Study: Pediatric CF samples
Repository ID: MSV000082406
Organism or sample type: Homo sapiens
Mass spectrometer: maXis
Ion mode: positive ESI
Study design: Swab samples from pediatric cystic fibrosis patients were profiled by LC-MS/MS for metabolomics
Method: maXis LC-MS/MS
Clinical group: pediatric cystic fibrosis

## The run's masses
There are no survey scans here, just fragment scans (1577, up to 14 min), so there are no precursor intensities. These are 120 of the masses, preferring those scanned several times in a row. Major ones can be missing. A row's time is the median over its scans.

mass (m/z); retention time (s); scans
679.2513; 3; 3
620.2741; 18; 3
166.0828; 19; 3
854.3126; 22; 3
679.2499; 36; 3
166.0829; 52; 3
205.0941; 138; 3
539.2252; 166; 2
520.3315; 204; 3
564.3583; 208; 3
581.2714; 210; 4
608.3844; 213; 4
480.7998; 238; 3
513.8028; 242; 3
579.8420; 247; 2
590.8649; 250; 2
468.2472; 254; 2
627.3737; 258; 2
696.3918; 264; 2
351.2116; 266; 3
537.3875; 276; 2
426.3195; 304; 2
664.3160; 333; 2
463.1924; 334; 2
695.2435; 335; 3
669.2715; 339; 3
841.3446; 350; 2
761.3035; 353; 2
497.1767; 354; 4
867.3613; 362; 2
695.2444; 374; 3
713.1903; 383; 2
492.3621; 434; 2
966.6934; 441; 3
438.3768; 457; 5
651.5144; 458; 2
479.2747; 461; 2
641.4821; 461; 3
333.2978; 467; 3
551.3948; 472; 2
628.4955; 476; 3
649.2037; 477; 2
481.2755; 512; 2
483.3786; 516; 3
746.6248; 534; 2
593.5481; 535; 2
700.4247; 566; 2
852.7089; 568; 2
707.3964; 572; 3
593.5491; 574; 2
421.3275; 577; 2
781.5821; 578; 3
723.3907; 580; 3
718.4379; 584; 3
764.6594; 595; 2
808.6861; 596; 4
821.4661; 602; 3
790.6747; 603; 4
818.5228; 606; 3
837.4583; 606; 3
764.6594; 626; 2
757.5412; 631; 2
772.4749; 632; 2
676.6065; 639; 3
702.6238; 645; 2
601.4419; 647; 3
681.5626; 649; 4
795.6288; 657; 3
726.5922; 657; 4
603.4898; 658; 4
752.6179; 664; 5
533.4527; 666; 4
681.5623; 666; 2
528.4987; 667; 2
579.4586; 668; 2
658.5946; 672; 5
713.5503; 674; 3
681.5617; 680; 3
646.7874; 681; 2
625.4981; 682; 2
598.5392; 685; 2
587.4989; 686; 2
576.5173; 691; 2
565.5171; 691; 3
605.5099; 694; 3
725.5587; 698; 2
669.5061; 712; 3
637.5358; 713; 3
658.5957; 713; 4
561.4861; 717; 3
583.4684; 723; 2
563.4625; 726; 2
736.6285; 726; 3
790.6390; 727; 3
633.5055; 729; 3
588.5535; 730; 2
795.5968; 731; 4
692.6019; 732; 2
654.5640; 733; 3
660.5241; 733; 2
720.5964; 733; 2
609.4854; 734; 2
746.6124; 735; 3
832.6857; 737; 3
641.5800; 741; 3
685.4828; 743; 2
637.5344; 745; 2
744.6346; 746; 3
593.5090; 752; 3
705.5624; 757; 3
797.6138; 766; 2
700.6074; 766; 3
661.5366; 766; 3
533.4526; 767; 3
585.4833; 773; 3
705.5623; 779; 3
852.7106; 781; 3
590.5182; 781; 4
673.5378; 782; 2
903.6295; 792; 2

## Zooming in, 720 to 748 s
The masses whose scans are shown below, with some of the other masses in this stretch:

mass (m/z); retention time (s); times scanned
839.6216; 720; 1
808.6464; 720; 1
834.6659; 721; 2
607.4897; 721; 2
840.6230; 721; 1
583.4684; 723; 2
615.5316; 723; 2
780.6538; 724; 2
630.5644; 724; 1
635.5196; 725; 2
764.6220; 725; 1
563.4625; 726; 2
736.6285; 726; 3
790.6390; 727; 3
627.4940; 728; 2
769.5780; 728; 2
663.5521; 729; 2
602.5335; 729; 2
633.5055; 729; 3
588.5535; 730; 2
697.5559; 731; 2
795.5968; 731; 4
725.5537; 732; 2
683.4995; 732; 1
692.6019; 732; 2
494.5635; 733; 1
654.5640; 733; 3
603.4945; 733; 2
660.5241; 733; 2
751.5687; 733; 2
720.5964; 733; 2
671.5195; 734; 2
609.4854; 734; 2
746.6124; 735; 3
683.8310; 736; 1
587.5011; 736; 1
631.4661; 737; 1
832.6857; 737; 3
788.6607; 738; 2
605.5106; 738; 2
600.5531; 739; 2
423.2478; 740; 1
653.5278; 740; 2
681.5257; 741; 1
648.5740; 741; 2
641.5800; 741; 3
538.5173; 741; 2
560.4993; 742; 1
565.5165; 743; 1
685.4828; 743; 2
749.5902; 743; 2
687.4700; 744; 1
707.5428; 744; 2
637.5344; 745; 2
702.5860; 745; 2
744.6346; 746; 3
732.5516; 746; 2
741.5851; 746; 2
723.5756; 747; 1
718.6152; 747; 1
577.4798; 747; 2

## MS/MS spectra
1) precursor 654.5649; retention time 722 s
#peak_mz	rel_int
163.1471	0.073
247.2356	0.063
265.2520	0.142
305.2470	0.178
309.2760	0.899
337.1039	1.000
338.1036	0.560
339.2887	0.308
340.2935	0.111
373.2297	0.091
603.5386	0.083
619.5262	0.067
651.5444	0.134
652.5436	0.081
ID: Ion formula probably C37H77NNaO6+. Another ion of the same compound would help confirm this.

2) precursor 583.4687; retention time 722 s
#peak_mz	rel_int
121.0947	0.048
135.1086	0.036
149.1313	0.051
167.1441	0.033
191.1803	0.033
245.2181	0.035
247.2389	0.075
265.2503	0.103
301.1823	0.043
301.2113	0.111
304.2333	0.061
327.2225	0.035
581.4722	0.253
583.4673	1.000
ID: Ion formula probably C38H63O4+. This scan alone may not settle the call.

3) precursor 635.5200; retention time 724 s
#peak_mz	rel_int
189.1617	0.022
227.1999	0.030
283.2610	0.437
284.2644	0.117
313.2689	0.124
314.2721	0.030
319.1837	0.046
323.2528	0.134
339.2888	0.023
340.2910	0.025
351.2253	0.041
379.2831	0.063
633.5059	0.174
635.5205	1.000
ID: Composition C37H72NaO6+; not identified further. Another ion of the same compound would help confirm this.

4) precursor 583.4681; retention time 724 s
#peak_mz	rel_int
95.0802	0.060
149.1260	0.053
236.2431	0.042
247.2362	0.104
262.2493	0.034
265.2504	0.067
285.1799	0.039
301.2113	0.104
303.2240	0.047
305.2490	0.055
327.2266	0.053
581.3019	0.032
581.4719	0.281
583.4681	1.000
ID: Ion formula probably C36H64NaO4+. Another ion of the same compound would help confirm this.

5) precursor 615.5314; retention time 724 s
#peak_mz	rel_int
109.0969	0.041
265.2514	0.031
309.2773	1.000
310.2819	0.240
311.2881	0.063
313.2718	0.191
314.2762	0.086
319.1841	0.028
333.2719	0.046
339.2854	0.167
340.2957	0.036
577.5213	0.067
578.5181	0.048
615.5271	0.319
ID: Ion formula probably C38H72NaO4+. Another ion of the same compound would help confirm this.
Peaks:
  309.2773 = C20H37O2+
  313.2718 = C19H37O3+
  339.2854 = C19H40NaO3+
  615.5271 = C38H72NaO4+ precursor

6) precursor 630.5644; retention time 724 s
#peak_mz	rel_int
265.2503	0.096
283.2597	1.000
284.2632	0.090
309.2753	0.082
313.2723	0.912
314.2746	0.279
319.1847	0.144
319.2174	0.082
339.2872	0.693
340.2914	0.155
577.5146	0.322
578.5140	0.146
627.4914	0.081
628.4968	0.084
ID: Composition C37H76NO6+; not identified further.
Peaks:
  313.2723 = C19H37O3+
  339.2872 = C21H39O3+
  577.5146 = C37H69O4+ (2 H2O + NH3 lost)
  578.5140 = C36H68NO4+

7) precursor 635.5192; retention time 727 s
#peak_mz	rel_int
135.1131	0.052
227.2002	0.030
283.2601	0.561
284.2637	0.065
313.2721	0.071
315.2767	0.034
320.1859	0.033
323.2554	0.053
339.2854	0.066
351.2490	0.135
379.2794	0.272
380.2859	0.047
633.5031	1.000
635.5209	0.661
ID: Ion formula probably C39H71O6+. This scan alone may not settle the call.

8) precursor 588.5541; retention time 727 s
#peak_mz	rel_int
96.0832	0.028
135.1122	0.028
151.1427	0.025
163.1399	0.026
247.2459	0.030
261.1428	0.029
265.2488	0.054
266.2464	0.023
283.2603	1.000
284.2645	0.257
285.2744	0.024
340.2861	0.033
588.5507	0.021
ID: Ion formula probably C35H74NO5+. This scan alone may not settle the call. Much of the strong signal is not assigned to this ion.

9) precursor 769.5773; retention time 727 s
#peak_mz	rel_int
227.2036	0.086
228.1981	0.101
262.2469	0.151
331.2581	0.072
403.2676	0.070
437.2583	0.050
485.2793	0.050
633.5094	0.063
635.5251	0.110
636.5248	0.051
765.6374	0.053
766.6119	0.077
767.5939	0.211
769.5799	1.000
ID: Unassigned.

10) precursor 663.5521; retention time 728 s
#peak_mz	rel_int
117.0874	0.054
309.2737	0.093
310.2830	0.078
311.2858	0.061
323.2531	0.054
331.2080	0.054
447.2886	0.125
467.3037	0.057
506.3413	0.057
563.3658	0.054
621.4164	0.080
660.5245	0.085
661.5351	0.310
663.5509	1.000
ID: Ion formula probably C41H75O6+. This scan alone may not settle the call.

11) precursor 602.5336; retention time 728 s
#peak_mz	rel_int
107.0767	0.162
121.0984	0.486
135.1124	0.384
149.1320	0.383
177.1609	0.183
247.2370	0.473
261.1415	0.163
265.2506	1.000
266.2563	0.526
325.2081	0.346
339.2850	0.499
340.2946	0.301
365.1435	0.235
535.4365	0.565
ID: Fragments with one fitting formula: 149.1320 C11H17+, 135.1124 C5H15N2O2+.

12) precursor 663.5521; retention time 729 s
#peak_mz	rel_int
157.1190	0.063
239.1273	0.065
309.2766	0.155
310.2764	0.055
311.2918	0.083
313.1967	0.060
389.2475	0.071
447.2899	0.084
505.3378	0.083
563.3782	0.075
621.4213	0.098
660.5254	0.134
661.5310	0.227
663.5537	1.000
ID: Ion formula probably C41H75O6+. This scan alone may not settle the call.

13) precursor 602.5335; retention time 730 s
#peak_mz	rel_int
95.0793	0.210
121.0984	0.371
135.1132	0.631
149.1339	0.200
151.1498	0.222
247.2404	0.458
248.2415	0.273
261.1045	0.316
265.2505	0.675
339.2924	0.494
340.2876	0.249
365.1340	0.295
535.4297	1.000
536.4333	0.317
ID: Unassigned.

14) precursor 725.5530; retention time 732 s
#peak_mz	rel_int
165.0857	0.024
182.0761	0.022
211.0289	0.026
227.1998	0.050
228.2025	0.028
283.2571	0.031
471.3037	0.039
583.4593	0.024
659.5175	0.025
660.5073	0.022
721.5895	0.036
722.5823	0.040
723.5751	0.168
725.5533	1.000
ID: No confident match or formula.

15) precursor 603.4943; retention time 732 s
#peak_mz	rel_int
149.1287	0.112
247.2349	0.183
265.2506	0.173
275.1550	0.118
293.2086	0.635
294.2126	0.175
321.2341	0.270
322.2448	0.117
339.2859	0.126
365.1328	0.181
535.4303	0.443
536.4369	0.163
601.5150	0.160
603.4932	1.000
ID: Ion formula probably C36H68NaO5+.
Peaks:
  293.2086 = C16H30NaO3+
  339.2859 = C19H40NaO3+
  535.4303 = C31H60NaO5+ (C5H8 lost)
  603.4932 = C36H68NaO5+ precursor

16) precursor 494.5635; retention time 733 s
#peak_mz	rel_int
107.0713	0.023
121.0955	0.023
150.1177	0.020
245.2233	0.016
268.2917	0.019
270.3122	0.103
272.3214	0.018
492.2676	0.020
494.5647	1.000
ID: Ion formula probably C34H72N+.

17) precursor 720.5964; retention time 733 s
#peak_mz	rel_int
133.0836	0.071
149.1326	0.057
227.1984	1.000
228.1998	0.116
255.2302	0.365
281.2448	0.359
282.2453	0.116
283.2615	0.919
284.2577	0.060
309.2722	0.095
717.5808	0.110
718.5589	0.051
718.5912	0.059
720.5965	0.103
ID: Ion formula probably C40H82NO9+.

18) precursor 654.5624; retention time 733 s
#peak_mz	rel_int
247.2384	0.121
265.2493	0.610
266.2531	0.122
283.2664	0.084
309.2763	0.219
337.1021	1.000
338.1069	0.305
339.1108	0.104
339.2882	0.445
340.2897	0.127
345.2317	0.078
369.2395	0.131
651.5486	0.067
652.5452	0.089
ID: Ion formula probably C39H76NO6+. This spectrum alone may not be enough to confirm it.

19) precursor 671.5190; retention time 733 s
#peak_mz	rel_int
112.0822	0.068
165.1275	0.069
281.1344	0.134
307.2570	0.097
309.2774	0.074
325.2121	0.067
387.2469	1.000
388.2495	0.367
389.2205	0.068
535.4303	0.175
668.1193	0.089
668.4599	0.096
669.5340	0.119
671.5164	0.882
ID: Fragments with one fitting formula: 165.1275 C11H17O+.

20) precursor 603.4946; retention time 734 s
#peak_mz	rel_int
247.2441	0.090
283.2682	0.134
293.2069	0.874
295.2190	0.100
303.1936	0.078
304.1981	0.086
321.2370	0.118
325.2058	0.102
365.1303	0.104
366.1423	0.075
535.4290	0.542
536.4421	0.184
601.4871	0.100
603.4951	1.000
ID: Ion formula probably C36H68NaO5+.
Peaks:
  293.2069 = C16H30NaO3+
  535.4290 = C31H60NaO5+ (C5H8 lost)
  603.4951 = C36H68NaO5+ precursor

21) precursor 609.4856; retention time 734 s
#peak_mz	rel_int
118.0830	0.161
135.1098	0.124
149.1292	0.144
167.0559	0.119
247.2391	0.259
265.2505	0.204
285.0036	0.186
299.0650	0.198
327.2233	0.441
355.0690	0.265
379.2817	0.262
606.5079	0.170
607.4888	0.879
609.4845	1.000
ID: No confident match or formula.

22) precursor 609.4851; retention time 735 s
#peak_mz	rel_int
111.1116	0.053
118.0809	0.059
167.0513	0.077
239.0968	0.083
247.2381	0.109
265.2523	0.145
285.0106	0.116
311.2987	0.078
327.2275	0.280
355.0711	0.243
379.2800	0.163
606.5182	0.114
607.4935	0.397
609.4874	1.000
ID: Unassigned.

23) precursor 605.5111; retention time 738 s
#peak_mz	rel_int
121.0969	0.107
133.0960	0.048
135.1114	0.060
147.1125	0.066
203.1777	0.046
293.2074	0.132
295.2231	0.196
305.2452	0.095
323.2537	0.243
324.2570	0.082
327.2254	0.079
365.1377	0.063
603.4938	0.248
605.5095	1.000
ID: Fragments with one fitting formula: 147.1125 C6H15N2O2+, 133.0960 C5H13N2O2+, 121.0969 C4H13N2O2+.

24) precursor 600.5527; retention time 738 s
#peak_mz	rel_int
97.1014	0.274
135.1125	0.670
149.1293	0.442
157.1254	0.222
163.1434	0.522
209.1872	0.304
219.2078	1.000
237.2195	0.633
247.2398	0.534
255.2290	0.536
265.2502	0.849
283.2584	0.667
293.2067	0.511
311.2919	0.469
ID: Ion C36H74NO5+, likely [M+NH4]+ of C36H70O5; structure open. Much of the strong signal is not assigned to this ion.

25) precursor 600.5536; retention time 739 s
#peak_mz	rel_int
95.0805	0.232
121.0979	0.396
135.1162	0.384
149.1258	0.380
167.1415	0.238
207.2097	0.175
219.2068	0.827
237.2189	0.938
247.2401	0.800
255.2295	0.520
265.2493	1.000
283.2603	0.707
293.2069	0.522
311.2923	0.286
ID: Ion C36H74NO5+, likely [M+NH4]+ of C36H70O5; structure open. Much of the strong signal is not assigned to this ion.

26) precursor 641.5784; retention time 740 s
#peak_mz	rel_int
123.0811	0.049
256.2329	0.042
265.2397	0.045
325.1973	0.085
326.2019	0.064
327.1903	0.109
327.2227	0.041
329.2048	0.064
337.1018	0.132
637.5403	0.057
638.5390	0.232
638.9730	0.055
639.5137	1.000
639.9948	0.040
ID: Ion formula probably C38H77N2O5+. Another ion of the same compound would help confirm this. Much of the strong signal is not assigned to this ion.

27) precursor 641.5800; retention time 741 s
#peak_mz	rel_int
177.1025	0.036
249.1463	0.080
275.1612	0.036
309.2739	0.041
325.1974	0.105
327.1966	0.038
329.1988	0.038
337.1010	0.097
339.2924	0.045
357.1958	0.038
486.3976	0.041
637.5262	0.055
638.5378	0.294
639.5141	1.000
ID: Ion formula probably C38H77N2O5+. Another ion of the same compound would help confirm this. Much of the strong signal is not assigned to this ion.

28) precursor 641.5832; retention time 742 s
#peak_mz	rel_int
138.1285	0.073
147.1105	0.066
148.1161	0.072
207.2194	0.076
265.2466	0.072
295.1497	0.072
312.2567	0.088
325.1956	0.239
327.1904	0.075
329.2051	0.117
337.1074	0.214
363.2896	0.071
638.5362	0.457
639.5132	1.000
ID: Ion formula probably C38H77N2O5+. Another ion of the same compound would help confirm this. Much of the strong signal is not assigned to this ion.

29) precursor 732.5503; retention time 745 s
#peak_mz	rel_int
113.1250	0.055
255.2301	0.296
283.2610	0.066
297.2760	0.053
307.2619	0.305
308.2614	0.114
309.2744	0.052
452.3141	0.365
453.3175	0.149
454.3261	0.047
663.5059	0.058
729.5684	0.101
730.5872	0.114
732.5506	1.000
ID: Ion formula probably C40H79NO8P+.
Peaks:
  255.2301 = C16H31O2+
  283.2610 = C18H35O2+
  307.2619 = C20H35O2+
  452.3141 = C22H47NO6P+
  454.3261 = C22H49NO6P+
  732.5506 = C40H79NO8P+ precursor

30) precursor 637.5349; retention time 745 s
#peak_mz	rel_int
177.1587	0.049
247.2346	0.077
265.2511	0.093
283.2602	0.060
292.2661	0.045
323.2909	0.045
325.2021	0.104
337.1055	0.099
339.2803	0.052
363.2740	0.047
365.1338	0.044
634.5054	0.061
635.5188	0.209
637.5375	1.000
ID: Ion formula probably C39H73O6+. This scan alone may not settle the call.

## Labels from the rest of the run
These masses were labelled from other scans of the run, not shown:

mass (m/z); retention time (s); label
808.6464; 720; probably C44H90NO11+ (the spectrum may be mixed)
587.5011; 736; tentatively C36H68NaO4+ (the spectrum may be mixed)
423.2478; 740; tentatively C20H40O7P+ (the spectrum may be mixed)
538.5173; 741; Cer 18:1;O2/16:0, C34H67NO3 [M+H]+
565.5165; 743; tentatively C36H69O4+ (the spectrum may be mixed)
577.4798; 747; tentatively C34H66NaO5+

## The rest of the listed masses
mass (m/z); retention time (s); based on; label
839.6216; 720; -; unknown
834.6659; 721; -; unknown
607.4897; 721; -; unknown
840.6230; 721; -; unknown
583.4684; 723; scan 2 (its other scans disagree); tentatively C38H63O4+
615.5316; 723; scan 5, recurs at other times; tentatively C38H72NaO4+ (perhaps background, or a peak's tail)
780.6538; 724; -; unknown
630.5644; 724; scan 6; C37H76NO6+
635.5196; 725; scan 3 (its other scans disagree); probably C37H72NaO6+
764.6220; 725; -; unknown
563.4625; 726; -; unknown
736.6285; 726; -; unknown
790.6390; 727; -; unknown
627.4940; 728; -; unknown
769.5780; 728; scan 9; unknown
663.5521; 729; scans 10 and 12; tentatively C41H75O6+
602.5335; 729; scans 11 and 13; unknown
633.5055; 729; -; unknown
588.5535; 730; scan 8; tentatively C35H74NO5+ (the spectrum may be mixed)
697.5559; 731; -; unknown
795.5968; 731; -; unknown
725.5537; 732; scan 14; unknown
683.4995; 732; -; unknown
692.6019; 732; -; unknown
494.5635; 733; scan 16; tentatively C34H72N+
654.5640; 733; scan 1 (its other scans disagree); tentatively C37H77NNaO6+
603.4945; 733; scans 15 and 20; tentatively C36H68NaO5+
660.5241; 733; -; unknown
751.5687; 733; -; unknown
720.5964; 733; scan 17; tentatively C40H82NO9+
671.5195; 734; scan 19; unknown
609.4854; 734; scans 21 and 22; unknown
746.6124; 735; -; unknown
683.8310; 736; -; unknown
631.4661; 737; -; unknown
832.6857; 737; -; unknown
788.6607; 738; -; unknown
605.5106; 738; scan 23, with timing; probably [M+Na]+ of the molecule that gives 600.5531 (C36H70O5)
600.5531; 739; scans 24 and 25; probably C36H70O5 [M+NH4]+ (the spectrum may be mixed)
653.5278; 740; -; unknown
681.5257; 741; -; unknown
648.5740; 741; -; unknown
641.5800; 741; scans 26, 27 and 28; tentatively C38H77N2O5+ (the spectrum may be mixed)
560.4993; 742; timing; probably [M+Na]+ of the molecule that gives 538.5173 (Cer 18:1;O2/16:0)
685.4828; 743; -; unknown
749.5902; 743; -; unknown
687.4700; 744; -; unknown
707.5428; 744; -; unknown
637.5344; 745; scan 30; tentatively C39H73O6+
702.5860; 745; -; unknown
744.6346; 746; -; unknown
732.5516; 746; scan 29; tentatively C40H79NO8P+
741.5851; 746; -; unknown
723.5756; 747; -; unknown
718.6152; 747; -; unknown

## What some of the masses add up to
- At 739 s, 2 masses probably come from one molecule, C36H70O5: 600.5531 [M+NH4]+ and 605.5106 [M+Na]+.
- At 741 s, 2 masses probably come from one molecule, Cer 18:1;O2/16:0 (C34H67NO3): 538.5173 [M+H]+ and 560.4993 [M+Na]+.